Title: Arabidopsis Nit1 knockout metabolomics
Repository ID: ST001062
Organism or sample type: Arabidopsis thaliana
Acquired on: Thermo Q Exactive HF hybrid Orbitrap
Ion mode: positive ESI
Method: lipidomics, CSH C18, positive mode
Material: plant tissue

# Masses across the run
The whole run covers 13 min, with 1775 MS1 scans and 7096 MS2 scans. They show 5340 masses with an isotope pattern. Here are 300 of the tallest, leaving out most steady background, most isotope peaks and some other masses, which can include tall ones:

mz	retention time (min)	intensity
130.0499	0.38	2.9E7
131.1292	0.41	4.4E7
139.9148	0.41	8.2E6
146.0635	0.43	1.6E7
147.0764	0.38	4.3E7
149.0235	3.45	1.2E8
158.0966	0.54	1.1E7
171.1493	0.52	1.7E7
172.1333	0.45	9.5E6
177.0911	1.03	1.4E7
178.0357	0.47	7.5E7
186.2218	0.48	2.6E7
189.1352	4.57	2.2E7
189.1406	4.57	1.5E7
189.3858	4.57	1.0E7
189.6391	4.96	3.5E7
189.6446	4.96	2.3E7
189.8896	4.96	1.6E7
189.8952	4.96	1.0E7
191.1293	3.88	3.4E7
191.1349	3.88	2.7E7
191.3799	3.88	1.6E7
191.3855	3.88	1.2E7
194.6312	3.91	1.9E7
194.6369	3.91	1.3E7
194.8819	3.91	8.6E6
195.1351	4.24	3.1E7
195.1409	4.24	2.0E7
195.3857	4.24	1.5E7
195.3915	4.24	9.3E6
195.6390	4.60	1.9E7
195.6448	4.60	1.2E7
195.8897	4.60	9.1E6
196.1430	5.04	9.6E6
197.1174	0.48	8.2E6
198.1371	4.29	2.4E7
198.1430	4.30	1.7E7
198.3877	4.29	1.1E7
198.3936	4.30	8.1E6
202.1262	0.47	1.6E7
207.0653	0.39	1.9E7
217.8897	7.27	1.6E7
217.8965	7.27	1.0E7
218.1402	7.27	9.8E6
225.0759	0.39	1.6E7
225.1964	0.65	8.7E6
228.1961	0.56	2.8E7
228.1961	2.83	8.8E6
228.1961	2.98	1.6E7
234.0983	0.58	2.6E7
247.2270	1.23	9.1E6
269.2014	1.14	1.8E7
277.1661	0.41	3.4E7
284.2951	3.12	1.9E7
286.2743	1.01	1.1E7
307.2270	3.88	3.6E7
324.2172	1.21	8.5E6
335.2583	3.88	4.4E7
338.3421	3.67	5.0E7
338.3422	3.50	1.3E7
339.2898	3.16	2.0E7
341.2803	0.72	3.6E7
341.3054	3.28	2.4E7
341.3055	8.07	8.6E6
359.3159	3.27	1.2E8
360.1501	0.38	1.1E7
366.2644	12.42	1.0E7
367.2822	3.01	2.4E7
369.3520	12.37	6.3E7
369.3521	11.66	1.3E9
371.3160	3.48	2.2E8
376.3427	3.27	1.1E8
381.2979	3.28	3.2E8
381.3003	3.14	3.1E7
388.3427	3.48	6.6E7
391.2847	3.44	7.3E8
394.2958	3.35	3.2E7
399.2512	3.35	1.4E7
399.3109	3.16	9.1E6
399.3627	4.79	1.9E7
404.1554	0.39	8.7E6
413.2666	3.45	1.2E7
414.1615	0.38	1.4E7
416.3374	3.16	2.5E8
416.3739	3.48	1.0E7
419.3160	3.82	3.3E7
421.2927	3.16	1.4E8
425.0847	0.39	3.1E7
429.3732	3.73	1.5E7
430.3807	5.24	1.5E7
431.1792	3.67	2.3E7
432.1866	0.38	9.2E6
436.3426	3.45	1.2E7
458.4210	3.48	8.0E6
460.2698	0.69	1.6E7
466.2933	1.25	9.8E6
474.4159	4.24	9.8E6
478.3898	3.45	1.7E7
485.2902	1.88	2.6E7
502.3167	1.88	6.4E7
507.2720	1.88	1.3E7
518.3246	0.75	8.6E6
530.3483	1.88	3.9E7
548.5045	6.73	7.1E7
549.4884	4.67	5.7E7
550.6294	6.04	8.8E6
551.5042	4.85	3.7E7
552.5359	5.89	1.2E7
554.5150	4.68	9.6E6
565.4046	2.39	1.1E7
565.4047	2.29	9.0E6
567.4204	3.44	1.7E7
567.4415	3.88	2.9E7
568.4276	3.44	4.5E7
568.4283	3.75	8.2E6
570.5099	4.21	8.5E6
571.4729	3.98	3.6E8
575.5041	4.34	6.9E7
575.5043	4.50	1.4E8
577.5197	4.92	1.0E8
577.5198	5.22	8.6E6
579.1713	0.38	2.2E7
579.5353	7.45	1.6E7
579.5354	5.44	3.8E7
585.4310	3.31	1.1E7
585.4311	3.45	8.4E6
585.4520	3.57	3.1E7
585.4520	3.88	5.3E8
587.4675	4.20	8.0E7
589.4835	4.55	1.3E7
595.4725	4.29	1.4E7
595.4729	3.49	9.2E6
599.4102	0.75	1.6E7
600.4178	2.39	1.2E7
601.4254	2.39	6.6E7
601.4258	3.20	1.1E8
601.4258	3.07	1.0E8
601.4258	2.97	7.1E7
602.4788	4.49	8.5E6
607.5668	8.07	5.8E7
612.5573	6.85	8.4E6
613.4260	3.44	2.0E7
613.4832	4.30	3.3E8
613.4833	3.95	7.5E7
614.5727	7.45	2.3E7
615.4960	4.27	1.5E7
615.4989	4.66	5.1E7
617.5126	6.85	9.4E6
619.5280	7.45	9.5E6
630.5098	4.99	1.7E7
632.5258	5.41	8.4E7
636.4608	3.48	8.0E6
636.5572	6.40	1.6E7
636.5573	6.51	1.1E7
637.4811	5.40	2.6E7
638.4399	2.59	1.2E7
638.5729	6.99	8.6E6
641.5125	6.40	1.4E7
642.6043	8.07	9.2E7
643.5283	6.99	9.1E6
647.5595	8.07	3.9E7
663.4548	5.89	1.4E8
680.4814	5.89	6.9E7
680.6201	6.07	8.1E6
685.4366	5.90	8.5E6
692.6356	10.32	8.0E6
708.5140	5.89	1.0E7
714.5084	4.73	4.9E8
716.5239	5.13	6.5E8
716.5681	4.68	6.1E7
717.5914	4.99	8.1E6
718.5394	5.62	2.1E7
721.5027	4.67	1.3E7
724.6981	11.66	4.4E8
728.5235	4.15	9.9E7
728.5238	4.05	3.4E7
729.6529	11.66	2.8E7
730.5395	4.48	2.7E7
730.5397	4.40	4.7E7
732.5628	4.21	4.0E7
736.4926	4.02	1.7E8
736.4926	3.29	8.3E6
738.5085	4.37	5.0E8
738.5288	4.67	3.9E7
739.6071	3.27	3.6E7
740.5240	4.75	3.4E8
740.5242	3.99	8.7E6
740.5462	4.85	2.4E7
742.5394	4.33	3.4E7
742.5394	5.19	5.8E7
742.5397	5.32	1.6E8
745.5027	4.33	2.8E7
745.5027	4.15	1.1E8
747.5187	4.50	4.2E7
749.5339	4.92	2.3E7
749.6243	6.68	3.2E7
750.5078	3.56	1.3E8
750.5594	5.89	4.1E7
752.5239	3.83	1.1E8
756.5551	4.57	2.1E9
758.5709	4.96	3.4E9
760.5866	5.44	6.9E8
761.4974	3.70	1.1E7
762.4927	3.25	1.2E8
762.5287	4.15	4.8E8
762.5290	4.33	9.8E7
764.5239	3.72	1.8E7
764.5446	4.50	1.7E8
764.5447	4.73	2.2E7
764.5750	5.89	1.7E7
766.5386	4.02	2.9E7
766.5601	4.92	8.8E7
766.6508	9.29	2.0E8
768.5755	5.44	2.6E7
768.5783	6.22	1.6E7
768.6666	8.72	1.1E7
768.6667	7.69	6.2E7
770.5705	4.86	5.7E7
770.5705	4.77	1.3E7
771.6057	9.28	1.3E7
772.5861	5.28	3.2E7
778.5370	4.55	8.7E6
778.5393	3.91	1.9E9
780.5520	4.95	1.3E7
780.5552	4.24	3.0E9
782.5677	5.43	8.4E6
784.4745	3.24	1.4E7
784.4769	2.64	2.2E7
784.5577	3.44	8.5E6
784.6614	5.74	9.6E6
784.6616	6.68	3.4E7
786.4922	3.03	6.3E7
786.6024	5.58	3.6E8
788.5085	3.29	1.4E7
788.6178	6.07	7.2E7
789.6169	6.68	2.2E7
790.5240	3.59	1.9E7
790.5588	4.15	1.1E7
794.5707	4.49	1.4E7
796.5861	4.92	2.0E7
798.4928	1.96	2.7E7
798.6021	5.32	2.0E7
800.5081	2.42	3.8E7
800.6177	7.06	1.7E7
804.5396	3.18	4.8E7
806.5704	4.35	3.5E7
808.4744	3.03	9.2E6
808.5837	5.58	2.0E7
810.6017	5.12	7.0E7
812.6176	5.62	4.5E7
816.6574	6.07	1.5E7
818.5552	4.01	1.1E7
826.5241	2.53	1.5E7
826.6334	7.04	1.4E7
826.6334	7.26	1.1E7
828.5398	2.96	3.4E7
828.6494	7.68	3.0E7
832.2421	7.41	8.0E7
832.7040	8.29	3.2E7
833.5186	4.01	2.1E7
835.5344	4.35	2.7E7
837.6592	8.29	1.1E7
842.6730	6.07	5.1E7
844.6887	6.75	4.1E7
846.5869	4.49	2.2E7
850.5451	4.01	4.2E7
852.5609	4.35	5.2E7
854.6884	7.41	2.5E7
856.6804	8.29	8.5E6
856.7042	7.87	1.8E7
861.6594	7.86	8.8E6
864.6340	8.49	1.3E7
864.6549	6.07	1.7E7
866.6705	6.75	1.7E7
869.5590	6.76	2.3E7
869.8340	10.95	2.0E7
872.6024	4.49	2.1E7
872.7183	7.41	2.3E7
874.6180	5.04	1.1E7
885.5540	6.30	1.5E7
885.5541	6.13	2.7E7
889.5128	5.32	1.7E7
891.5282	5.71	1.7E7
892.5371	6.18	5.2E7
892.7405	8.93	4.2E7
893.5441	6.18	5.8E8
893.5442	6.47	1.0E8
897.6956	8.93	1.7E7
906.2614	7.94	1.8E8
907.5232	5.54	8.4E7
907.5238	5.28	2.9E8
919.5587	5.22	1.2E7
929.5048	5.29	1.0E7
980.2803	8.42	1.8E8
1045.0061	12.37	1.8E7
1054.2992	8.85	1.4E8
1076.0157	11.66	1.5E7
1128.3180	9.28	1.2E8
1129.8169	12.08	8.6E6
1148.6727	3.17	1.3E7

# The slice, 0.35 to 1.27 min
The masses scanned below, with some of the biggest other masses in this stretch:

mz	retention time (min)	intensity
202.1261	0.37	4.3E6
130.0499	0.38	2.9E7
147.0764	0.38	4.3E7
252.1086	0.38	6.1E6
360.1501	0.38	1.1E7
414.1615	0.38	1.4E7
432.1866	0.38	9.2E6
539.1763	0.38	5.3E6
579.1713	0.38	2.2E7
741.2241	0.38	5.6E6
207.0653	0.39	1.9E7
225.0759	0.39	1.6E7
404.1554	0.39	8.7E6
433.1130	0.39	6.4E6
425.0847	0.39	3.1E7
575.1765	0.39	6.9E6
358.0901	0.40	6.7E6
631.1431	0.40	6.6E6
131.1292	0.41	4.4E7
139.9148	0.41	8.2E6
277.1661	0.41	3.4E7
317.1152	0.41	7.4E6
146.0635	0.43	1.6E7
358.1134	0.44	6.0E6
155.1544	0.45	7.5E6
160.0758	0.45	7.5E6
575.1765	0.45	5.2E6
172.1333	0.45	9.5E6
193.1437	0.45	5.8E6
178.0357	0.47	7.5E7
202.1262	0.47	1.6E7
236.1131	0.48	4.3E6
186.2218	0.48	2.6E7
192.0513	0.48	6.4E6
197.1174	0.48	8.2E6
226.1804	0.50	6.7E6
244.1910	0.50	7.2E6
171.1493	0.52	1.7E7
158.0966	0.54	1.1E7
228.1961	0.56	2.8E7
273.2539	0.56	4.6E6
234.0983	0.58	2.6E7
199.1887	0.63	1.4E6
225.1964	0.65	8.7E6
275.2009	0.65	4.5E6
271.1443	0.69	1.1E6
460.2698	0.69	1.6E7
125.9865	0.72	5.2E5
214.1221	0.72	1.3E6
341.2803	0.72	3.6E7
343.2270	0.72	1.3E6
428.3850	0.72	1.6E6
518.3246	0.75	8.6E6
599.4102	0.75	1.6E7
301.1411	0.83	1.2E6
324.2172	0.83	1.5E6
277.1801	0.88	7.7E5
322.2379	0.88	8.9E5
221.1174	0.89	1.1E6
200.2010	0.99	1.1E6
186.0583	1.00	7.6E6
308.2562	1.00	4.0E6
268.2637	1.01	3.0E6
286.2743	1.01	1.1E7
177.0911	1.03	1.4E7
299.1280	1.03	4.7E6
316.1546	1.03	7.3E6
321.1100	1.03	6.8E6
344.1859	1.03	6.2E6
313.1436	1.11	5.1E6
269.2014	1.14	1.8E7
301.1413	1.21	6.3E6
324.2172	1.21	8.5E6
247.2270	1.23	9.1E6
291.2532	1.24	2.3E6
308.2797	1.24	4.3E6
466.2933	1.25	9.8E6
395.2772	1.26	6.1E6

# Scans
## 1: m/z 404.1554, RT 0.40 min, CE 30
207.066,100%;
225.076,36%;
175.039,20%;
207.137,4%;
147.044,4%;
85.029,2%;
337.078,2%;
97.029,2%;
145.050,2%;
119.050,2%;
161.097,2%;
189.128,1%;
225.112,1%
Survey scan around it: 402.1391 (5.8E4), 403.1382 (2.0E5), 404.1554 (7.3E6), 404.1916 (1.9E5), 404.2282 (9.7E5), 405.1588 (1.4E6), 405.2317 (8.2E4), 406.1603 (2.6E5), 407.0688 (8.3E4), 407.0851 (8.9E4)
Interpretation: C17H26NO10+; most likely C17H22O10 as [M+NH4]+. No structure assigned. Likely class: Organooxygen compounds.
Structure candidates for C17H22O10 [M+NH4]+, most likely first:
- 0.44 Sinapic acid O-glucoside, COc1cc(C=CC(=O)O)cc(OC)c1OC1OC(CO)C(O)C(O)C1O
- 0.40 Sinapoylhexoside, COc1cc(C=CC(=O)OC2OC(CO)C(O)C(O)C2O)cc(OC)c1O
- 0.16 something else
Annotated peaks:
- 175.039 C10H7O3+
- 207.066 C11H11O4+
- 225.076 C11H13O5+

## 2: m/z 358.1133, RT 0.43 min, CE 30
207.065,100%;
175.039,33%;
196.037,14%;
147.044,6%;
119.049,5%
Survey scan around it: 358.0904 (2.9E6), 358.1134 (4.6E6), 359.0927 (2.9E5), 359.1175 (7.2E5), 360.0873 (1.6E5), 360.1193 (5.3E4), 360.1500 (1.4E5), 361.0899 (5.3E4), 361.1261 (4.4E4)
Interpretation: The ion is C15H20NO9+. Likely class: Cinnamic acids and derivatives.
Annotated peaks:
- 119.049 C8H7O+
- 147.044 C9H7O2+
- 175.039 C10H7O3+
- 196.037 C9H8O5+•
- 207.065 C11H11O4+

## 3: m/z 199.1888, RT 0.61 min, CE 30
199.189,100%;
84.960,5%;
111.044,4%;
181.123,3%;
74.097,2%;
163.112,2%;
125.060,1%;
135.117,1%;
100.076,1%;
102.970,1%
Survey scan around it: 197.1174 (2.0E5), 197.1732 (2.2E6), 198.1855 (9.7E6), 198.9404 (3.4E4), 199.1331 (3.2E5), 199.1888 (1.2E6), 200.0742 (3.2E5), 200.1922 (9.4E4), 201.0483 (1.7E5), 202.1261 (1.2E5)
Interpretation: The ion is C12H24NO+. The selected precursor is its M+1 isotope peak.

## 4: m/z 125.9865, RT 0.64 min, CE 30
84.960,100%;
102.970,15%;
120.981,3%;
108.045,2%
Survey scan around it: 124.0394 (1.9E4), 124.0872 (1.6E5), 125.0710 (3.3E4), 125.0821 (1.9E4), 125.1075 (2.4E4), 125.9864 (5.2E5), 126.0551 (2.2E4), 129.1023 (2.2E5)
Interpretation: Reads as calcium adduct ion (CaC3H4NO2+).

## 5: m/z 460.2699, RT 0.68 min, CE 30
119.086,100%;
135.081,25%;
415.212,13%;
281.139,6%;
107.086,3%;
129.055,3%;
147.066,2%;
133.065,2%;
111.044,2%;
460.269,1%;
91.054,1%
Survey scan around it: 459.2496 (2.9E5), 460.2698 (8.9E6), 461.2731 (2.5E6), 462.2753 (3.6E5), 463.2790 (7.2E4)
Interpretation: Best ion formula, uncertain: C26H38NO6+. This scan alone may not settle the call.
Annotated peaks:
- 119.086 C9H11+
- 135.081 C9H11O+
- 281.139 C15H21O5+
- 415.212 C24H31O6+ (loss of C2H7N)
- 460.269 C26H38NO6+ precursor

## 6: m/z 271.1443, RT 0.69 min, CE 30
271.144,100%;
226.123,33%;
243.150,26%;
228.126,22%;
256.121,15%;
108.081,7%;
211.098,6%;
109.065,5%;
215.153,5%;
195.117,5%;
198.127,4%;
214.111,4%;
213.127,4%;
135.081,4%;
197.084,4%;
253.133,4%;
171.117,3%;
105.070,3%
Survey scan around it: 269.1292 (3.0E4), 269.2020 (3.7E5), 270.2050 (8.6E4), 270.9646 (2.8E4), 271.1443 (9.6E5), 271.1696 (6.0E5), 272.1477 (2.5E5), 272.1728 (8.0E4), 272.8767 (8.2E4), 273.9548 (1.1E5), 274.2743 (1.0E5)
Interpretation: C16H19N2O2+; most likely C16H18N2O2 as [M+H]+. No structure assigned.
Annotated peaks:
- 105.070 C8H9+
- 108.081 C7H10N+
- 109.065 C7H9O+
- 135.081 C9H11O+
- 171.117 C13H15+
- 195.117 C15H15+ (loss of CH4N2O2)
- 197.084 C13H11NO+•
- 198.127 C14H16N+ (loss of C2H3NO2)
- 213.127 C15H17O+ (loss of CH2N2O)
- 214.111 C13H14N2O+•
- 226.123 C15H16NO+ (loss of CH3NO)
- 228.126 C14H16N2O+•
- 243.150 C15H19N2O+ (loss of CO)
- 256.121 C15H16N2O2+•
- 271.144 C16H19N2O2+ precursor

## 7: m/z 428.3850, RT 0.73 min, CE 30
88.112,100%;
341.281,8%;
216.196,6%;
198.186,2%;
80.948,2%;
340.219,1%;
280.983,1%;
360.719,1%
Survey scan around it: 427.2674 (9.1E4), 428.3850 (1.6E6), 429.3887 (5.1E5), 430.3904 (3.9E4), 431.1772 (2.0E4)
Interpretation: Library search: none. Candidate ion formulas, none certain: C24H50N3O3+ 0.89. The first would be C24H49N3O3 as [M+H]+. Assuming C24H50N3O3+: fragments: 341.281 C19H37N2O3+, 216.196 C12H26NO2+, 88.112 C5H14N+.

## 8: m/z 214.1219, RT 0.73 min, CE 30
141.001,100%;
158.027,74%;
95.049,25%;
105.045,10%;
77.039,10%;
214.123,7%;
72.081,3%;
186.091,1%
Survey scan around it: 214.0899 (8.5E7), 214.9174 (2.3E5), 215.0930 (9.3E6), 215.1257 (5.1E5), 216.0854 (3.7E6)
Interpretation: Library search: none. No confident formula. By mass alone: 95.049 C6H7O+, 77.039 C6H5+. The spectrum may be mixed.

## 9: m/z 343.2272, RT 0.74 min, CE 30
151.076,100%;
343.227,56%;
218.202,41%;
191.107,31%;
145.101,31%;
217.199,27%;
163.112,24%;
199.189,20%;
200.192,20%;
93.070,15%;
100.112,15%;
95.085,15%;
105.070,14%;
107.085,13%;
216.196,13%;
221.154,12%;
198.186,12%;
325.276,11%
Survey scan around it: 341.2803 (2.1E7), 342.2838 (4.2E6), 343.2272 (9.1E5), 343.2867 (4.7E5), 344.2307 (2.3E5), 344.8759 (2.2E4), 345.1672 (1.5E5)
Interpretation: Best ion formula, uncertain: C22H31O3+.
Annotated peaks:
- 93.070 C7H9+
- 95.085 C7H11+
- 105.070 C8H9+
- 107.085 C8H11+
- 145.101 C11H13+
- 151.076 C9H11O2+
- 163.112 C11H15O+
- 191.107 C12H15O2+
- 218.202 C16H26+•
- 221.154 C14H21O2+
- 343.227 C22H31O3+ precursor

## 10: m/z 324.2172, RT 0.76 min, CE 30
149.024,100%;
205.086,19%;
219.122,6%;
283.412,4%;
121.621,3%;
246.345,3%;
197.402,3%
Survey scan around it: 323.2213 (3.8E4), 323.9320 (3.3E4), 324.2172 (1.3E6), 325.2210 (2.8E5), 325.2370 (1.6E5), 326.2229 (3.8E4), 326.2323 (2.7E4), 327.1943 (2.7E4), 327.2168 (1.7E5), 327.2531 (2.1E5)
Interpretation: The ion is C18H30NO4+. Likely class: Benzene and substituted derivatives.
Annotated peaks:
- 149.024 C8H5O3+

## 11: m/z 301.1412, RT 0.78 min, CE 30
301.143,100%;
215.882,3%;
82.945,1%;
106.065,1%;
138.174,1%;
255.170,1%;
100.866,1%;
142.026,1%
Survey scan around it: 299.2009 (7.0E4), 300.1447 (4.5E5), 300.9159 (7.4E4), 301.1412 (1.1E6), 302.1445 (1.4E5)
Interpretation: Best ion formula, uncertain: C16H22NaO4+. This scan alone may not settle the call.

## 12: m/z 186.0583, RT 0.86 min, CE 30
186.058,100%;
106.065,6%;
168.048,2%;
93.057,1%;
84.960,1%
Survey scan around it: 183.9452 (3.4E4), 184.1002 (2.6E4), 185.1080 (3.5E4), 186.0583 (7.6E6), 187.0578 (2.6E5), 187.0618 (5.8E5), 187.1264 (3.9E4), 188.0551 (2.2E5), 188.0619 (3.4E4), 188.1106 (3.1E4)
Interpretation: Best ion formula, uncertain: C8H12NO2S+. This spectrum alone may not be enough to confirm it.
Annotated peaks:
- 93.057 C6H7N+•
- 106.065 C7H8N+ (loss of CH4O2S)
- 168.048 C8H10NOS+ (loss of H2O)
- 186.058 C8H12NO2S+ precursor

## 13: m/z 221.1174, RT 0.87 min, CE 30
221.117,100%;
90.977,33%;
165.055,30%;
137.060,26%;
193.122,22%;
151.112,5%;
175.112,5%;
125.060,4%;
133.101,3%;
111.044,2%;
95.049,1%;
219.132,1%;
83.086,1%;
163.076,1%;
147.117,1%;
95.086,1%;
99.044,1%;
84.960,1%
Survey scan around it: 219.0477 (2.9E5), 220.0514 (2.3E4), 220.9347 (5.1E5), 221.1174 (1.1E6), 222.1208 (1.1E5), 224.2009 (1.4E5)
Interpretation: The ion is C13H17O3+.
Annotated peaks:
- 111.044 C6H7O2+
- 125.060 C7H9O2+ (loss of C6H8O)
- 133.101 C10H13+ (loss of C3H4O3)
- 137.060 C8H9O2+ (loss of C5H8O)
- 151.112 C10H15O+ (loss of C3H2O2)
- 165.055 C9H9O3+ (loss of C4H8)
- 175.112 C12H15O+ (loss of CH2O2)
- 193.122 C12H17O2+ (loss of CO)
- 221.117 C13H17O3+ precursor

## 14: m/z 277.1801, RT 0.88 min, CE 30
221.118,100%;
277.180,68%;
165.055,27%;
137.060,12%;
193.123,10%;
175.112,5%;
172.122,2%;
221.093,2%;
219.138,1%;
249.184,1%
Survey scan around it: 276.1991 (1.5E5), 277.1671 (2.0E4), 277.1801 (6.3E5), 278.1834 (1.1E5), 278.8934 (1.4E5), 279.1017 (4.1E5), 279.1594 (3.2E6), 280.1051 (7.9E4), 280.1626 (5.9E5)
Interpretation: The ion is C17H25O3+.
Annotated peaks:
- 137.060 C8H9O2+
- 165.055 C9H9O3+
- 175.112 C12H15O+
- 193.123 C12H17O2+ (loss of C5H8O)
- 221.118 C13H17O3+ (loss of C4H8)
- 277.180 C17H25O3+ precursor

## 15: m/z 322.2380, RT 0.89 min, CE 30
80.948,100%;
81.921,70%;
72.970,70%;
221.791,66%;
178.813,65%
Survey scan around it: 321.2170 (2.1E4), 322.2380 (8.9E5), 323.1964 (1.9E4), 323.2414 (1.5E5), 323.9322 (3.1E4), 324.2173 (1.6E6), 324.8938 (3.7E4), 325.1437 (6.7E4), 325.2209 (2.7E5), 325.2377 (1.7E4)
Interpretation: Best ion formula, uncertain: C19H32NO3+. Much of the strong signal is not assigned to this ion.

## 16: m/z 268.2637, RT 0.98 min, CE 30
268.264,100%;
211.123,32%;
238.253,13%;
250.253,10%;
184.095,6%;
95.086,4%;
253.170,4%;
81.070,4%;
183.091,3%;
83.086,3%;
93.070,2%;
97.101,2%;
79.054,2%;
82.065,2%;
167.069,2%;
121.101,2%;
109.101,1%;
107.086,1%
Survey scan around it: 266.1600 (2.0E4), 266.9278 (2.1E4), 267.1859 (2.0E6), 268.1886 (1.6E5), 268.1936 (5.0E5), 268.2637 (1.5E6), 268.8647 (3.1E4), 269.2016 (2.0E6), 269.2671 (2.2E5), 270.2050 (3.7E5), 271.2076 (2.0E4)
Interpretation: The ion is C17H34NO+.

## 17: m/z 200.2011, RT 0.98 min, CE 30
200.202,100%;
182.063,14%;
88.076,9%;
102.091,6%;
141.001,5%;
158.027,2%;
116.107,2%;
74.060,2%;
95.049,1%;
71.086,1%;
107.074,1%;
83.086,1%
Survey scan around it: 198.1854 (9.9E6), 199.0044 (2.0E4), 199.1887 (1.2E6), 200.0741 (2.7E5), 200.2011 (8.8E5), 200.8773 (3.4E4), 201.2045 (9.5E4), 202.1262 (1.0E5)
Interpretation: The ion is C12H26NO+.

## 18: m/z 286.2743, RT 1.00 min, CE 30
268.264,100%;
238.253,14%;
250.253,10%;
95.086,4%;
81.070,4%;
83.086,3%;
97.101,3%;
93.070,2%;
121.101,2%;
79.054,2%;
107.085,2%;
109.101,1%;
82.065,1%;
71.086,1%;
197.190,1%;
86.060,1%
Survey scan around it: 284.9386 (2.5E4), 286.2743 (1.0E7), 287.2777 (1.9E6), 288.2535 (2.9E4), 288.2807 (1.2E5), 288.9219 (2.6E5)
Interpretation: C17H36NO2+; most likely C17H35NO2 as [M+H]+. No structure assigned. Likely class: Organooxygen compounds.
Annotated peaks:
- 95.086 C7H11+
- 238.253 C16H32N+ (loss of CH4O2)
- 250.253 C17H32N+ (loss of 2 H2O)
- 268.264 C17H34NO+ (loss of H2O)

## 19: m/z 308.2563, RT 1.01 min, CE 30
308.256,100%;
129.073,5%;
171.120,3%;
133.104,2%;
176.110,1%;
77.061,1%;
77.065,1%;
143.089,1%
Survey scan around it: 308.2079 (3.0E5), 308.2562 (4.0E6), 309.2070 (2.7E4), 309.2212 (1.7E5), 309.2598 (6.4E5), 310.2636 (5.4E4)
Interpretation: Elutes with scan 18, and together they fit one molecule, C17H35NO2, as [M+H]+ there and [M+Na]+ here. The ion is then C17H35NNaO2+.

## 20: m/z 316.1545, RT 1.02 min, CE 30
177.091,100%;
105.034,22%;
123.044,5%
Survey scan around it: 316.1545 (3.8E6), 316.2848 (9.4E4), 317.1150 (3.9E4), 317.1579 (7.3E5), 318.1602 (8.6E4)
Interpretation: C18H22NO4+; most likely C18H18O4 as [M+NH4]+. No structure assigned. Likely class: Benzene and substituted derivatives.
Structure candidates for C18H18O4 [M+NH4]+, most likely first:
- 0.18 4-benzoyloxybutyl benzoate, O=C(OCCCCOC(=O)c1ccccc1)c1ccccc1
- 0.06 3-benzoyloxybutyl benzoate, CC(CCOC(=O)c1ccccc1)OC(=O)c1ccccc1
- 0.05 3-benzoyloxybutan-2-yl benzoate, CC(OC(=O)c1ccccc1)C(C)OC(=O)c1ccccc1
- 0.71 something else
Annotated peaks:
- 105.034 C7H5O+
- 123.044 C7H7O2+
- 177.091 C11H13O2+

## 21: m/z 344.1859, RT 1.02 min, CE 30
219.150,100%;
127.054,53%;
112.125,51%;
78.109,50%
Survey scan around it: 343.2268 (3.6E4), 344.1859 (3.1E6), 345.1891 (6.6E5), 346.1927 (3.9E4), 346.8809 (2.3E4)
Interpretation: Best ion formula, uncertain: C20H26NO4+. Much of the strong signal is not assigned to this ion.

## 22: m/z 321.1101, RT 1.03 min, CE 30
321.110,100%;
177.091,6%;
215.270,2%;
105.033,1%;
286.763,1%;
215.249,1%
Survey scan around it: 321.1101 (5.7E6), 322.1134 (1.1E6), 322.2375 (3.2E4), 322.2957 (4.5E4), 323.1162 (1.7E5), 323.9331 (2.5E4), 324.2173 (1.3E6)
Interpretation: Comes out with scan 20, and together they fit one molecule, C18H18O4, as [M+NH4]+ there and [M+Na]+ here. The ion is then C18H18NaO4+.
Structure candidates for C18H18O4 [M+Na]+, most likely first:
- 0.35 4-benzoyloxybutyl benzoate, O=C(OCCCCOC(=O)c1ccccc1)c1ccccc1
- 0.06 3-benzoyloxybutan-2-yl benzoate, CC(OC(=O)c1ccccc1)C(C)OC(=O)c1ccccc1
- 0.04 [(E)-3-(3,4-dimethoxyphenyl)prop-2-enyl] benzoate, COc1ccc(C=CCOC(=O)c2ccccc2)cc1OC
- 0.55 something else
Annotated peaks:
- 105.033 C7H5O+
- 177.091 C11H13O2+
- 321.110 C18H18NaO4+ precursor

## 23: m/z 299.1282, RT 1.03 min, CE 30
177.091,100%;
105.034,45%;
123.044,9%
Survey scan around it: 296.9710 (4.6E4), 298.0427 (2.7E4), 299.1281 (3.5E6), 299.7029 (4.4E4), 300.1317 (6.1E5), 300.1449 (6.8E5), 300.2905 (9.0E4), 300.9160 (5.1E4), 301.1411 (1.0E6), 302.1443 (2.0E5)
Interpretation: Elutes with scan 20, and the two masses fit one molecule, C18H18O4, as [M+NH4]+ there and [M+H]+ here. That would make the ion C18H19O4+.
Structure candidates for C18H18O4 [M+H]+, most likely first:
- 0.17 4-benzoyloxybutyl benzoate, O=C(OCCCCOC(=O)c1ccccc1)c1ccccc1
- 0.08 3-benzoyloxybutyl benzoate, CC(CCOC(=O)c1ccccc1)OC(=O)c1ccccc1
- 0.75 something else
Annotated peaks:
- 105.034 C7H5O+
- 123.044 C7H7O2+
- 177.091 C11H13O2+

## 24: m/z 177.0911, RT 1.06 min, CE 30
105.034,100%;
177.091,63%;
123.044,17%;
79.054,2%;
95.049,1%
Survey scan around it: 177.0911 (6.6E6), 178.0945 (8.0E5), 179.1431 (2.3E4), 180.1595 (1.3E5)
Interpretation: Appears at about the same time as scan 20, which has this ion among its fragments, so it may be a piece formed before the scan. Without that clue: The ion is C11H13O2+. Likely class: Benzene and substituted derivatives.
Annotated peaks:
- 105.034 C7H5O+ (loss of C4H8O)
- 123.044 C7H7O2+ (loss of C4H6)
- 177.091 C11H13O2+ precursor

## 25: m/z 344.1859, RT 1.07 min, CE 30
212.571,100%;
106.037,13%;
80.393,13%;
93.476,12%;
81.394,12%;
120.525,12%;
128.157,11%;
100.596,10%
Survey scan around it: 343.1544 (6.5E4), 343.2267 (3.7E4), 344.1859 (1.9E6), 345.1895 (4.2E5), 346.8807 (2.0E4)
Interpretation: Best ion formula, uncertain: C20H26NO4+. This scan alone may not settle the call. Much of the strong signal is not assigned to this ion.

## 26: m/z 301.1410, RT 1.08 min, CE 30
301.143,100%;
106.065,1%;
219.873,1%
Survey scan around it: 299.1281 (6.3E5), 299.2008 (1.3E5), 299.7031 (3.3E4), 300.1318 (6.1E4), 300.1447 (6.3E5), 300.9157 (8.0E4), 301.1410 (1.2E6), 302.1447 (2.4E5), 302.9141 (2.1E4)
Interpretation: Best ion formula, uncertain: C16H22NaO4+. This scan alone may not settle the call.

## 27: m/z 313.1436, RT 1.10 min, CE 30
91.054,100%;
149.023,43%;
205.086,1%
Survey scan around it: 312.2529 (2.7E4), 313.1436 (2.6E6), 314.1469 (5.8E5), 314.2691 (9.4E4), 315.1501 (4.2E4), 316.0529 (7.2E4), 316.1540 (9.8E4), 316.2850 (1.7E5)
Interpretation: [M+H]+ of C19H20O4: Benzyl butyl phthalate, CCCCOC(=O)c1ccccc1C(=O)OCc1ccccc1, or an isomer much like it. Likely class: Benzene and substituted derivatives.
Annotated peaks:
- 91.054 C7H7+
- 149.023 C8H5O3+

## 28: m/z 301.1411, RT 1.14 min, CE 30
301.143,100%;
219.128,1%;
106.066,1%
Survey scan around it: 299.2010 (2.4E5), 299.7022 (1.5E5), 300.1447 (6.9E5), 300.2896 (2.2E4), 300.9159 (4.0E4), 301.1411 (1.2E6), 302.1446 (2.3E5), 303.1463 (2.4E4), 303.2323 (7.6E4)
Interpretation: The ion is C16H22NaO4+. This ion alone may not settle the call.

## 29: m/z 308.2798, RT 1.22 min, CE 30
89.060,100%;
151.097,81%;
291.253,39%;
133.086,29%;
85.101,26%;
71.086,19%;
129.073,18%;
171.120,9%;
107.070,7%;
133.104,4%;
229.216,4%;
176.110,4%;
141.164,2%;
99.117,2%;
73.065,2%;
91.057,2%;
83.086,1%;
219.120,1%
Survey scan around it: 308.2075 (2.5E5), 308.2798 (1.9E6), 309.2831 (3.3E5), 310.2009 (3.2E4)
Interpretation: Tentatively 2-[2-(2-decoxyethoxy)ethoxy]ethanol, CCCCCCCCCCOCCOCCOCCO or a related isomer (C16H34O4, [M+NH4]+). Likely class: Organooxygen compounds.
Annotated peaks:
- 71.086 C5H11+
- 85.101 C6H13+
- 107.070 C4H11O3+
- 151.097 C6H15O4+
- 229.216 C14H29O2+
- 291.253 C16H35O4+ (loss of NH3)

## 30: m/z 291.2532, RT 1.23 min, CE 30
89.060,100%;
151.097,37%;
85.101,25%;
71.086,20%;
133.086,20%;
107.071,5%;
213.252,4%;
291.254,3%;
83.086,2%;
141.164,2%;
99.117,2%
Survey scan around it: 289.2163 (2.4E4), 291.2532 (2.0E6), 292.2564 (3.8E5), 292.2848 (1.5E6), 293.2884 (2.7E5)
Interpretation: Comes out with scan 29, and together they fit one molecule, C16H34O4, as [M+NH4]+ there and [M+H]+ here. The ion is then C16H35O4+.
Annotated peaks:
- 71.086 C5H11+
- 85.101 C6H13+
- 107.071 C4H11O3+
- 151.097 C6H15O4+
- 291.254 C16H35O4+ precursor

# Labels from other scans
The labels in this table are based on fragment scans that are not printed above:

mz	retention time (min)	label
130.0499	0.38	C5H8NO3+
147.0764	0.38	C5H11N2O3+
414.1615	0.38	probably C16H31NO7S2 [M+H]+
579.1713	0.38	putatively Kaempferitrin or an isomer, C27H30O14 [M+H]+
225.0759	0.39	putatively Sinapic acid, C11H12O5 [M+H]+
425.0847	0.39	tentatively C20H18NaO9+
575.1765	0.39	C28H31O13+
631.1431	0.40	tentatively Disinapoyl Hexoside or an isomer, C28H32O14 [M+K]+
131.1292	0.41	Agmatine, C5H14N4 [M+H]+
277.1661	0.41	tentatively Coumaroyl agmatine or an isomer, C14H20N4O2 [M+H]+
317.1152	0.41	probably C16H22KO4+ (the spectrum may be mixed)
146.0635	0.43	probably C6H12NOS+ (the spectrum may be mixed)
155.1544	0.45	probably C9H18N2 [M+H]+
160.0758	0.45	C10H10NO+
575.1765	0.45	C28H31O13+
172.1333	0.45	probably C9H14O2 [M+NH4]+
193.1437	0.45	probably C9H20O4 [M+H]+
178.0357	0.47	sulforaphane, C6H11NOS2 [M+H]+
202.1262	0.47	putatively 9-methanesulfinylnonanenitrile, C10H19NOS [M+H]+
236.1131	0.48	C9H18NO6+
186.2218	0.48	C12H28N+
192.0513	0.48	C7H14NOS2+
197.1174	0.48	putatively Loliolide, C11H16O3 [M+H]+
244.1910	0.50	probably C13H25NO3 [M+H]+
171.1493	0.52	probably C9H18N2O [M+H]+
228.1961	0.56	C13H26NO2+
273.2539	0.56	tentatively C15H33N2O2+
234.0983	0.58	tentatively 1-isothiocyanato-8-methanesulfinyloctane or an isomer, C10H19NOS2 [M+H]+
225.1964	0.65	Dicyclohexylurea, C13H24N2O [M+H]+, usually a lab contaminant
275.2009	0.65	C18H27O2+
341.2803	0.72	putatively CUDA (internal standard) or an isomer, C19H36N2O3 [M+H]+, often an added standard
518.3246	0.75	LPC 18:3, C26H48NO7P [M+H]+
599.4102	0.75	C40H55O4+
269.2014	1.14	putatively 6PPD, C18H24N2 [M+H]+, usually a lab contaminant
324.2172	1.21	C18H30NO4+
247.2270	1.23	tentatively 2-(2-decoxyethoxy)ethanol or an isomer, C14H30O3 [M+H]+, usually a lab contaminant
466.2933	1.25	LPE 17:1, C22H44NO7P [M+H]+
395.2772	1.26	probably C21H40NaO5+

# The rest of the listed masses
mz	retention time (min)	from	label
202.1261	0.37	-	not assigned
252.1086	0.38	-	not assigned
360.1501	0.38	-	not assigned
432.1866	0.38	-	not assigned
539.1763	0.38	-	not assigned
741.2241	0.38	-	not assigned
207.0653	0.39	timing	probably [M+H-H2O]+ of the molecule that gives 225.0759 (putatively Sinapic acid)
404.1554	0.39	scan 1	probably C17H22O10 [M+NH4]+
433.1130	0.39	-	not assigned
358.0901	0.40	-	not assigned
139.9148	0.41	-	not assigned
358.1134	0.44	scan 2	C15H20NO9+
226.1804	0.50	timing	probably [M+H-H2O]+ of the molecule that gives 244.1910 (C13H25NO3)
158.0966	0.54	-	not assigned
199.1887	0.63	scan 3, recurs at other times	perhaps an isotope peak of C12H24NO+ (perhaps background, or a peak's tail)
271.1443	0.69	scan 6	probably C16H18N2O2 [M+H]+
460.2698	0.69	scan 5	tentatively C26H38NO6+
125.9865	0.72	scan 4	probably a calcium adduct ion
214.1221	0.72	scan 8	not assigned
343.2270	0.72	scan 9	tentatively C22H31O3+
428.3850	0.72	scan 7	not assigned
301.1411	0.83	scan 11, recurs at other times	tentatively C16H22NaO4+ (perhaps background, or a peak's tail)
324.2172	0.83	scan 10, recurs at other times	C18H30NO4+ (perhaps background, or a peak's tail)
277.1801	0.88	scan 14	C17H25O3+
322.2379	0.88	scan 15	tentatively C19H32NO3+ (the spectrum may be mixed)
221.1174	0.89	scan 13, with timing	C13H17O3+, probably an in-source fragment of the molecule that gives 277.1801 (C17H25O3+)
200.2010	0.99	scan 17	probably C12H26NO+
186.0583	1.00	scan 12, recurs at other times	tentatively C8H12NO2S+ (perhaps background, or a peak's tail)
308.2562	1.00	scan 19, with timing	probably [M+Na]+ of the molecule that gives 286.2743 (C17H35NO2)
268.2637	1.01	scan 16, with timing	probably [M+H-H2O]+ of the molecule that gives 286.2743 (C17H35NO2)
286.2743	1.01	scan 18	probably C17H35NO2 [M+H]+
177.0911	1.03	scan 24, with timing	C11H13O2+, probably an in-source fragment of the molecule that gives 316.1546 (C18H18O4)
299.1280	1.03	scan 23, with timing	probably [M+H]+ of the molecule that gives 316.1546 (C18H18O4)
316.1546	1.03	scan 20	probably C18H18O4 [M+NH4]+
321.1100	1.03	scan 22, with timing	probably [M+Na]+ of the molecule that gives 316.1546 (C18H18O4)
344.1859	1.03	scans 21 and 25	tentatively C20H26NO4+ (the spectrum may be mixed)
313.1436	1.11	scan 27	Benzyl butyl phthalate or an isomer, C19H20O4 [M+H]+, usually a lab contaminant
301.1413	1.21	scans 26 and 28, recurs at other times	tentatively C16H22NaO4+ (perhaps background, or a peak's tail)
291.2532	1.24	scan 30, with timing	probably [M+H]+ of the molecule that gives 308.2797 (tentatively 2-[2-(2-decoxyethoxy)ethoxy]ethanol or an isomer), usually a lab contaminant
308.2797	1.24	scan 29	tentatively 2-[2-(2-decoxyethoxy)ethoxy]ethanol or an isomer, C16H34O4 [M+NH4]+, usually a lab contaminant

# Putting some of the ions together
- At 0.39 min, 2 masses probably come from one molecule, putatively Sinapic acid (C11H12O5): 225.0759 [M+H]+ and 207.0653 [M+H-H2O]+.
- At 0.50 min, 2 masses probably come from one molecule, C13H25NO3: 244.1910 [M+H]+ and 226.1804 [M+H-H2O]+.
- At 1.01 min, 3 masses probably come from one molecule, C17H35NO2: 286.2743 [M+H]+, 308.2562 [M+Na]+ and 268.2637 [M+H-H2O]+.
- At 1.03 min, 4 masses probably come from one molecule, C18H18O4: 316.1546 [M+NH4]+, 299.1280 [M+H]+, 321.1100 [M+Na]+ and 177.0911 fragment.
- At 1.24 min, 2 masses probably come from one molecule, tentatively 2-[2-(2-decoxyethoxy)ethoxy]ethanol or an isomer (C16H34O4), usually a lab contaminant: 308.2797 [M+NH4]+ and 291.2532 [M+H]+.